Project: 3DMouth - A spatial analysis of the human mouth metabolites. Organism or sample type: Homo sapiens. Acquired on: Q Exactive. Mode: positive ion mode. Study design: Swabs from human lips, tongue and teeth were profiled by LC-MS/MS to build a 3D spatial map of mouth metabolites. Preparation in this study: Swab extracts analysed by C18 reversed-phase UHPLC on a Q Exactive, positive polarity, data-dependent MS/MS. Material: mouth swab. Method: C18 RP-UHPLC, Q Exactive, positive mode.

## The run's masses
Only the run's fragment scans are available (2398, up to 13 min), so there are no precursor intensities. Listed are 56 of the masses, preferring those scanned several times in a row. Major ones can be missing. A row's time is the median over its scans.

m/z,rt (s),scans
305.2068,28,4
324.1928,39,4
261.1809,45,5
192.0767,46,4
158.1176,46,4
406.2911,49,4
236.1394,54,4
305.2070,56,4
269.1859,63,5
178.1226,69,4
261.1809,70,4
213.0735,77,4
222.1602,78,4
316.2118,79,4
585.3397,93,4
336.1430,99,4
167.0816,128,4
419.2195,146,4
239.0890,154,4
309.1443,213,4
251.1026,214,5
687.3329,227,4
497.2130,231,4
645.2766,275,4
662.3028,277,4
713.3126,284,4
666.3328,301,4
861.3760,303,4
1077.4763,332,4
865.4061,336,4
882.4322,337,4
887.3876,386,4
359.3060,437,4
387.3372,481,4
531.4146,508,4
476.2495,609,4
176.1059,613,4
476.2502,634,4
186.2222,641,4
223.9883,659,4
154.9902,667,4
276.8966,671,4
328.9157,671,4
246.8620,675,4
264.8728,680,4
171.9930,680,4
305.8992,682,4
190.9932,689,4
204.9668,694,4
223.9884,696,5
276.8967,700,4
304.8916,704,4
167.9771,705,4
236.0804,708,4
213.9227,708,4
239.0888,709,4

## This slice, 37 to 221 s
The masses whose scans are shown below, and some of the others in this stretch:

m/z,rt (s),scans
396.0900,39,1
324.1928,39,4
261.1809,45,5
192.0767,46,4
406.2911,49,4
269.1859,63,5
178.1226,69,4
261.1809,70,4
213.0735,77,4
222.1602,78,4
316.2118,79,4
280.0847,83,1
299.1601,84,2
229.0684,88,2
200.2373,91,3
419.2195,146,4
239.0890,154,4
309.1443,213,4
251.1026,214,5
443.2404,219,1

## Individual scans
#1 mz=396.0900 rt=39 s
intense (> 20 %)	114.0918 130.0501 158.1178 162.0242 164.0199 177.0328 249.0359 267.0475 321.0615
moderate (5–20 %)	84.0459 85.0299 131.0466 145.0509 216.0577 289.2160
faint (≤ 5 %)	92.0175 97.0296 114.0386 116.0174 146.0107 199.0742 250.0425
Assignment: Mass differences fit C5H7NO3 to 267.0475. Small ions: 85.0299 C4H5O2+, 84.0459 C4H6NO+. Formula: undetermined. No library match.

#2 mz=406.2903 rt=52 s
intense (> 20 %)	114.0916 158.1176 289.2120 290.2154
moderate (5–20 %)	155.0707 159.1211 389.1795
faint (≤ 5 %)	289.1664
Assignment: Candidate ion formulas, none certain: C21H45NO2PS+, score 0.40. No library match.

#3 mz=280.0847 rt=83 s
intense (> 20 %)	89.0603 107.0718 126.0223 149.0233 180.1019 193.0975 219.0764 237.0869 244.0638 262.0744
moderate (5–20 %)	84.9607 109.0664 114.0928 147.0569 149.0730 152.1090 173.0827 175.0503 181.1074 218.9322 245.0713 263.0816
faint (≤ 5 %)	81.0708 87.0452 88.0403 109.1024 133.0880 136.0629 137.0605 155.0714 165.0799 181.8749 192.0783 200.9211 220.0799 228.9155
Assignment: Mass differences fit H2O to 262.0744, 2 H2O to 244.0638. Candidate ion formulas, none certain: C13H15ClN3O2+, score 0.52. The first would be C13H14ClN3O2 as [M+H]+. If C13H15ClN3O2+: fragments: 262.0744 C13H13ClN3O+, 244.0638 C13H11ClN3+, 193.0975 C10H13N2O2+, 180.1019 C10H14NO2+, 175.0503 C9H7N2O2+, 137.0605 C8H9O2+, 114.0928 C6H12NO+, 109.1024 C8H13+, 109.0664 C7H9O+, 88.0403 C3H6NO2+, 81.0708 C6H9+. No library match.

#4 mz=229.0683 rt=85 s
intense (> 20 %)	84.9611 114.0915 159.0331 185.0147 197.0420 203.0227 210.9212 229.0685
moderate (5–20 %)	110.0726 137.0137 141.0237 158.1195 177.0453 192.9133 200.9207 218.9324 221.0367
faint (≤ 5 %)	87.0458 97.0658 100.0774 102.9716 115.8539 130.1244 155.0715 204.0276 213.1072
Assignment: Tentative composition C8H14NaO6+.

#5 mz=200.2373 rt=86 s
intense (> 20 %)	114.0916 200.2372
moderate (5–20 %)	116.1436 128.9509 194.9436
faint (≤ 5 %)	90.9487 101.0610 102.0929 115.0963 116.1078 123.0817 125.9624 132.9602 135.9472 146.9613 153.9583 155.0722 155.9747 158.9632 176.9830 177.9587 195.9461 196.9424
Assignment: Tentative composition C13H30N+. A better scan would help confirm this.

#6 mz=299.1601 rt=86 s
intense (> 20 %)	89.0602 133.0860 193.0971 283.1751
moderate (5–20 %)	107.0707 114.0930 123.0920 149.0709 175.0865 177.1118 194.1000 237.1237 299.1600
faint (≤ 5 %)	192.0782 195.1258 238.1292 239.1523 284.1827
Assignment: Small ions: 123.0920 C7H11N2+, 114.0930 C6H12NO+, 107.0707 C4H11O3+, 89.0602 C4H9O2+. Candidate ion formulas, none certain: C14H23N2O5+, score 0.19. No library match.

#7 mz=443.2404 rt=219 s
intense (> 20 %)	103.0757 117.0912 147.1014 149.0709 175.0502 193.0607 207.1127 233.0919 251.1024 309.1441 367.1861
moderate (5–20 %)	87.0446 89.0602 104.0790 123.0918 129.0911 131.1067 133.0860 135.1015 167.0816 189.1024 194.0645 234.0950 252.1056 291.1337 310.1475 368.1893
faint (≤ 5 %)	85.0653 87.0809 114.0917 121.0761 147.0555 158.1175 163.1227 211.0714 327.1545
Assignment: Small ions: 135.1015 C6H15O3+, 89.0602 C4H9O2+, 87.0446 C4H7O2+. Formula: undetermined. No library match.

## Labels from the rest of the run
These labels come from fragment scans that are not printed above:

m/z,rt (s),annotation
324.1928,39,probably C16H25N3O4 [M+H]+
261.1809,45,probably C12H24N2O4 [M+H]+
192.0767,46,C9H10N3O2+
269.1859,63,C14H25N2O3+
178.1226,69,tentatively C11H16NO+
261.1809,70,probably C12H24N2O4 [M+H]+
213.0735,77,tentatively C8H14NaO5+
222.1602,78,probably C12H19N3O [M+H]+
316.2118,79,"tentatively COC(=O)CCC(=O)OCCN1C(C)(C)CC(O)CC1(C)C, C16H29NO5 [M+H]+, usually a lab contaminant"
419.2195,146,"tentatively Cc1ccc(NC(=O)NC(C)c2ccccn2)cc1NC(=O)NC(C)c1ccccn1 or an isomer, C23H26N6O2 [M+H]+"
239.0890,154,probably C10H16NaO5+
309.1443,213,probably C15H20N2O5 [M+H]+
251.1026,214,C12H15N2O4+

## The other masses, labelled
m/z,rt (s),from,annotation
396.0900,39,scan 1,unlabelled
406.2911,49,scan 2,unlabelled
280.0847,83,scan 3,unlabelled
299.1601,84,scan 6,unlabelled
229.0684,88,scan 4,tentatively C8H14NaO6+
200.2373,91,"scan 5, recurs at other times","tentatively C13H30N+ (perhaps background, or a peak's tail)"
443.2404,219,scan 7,unlabelled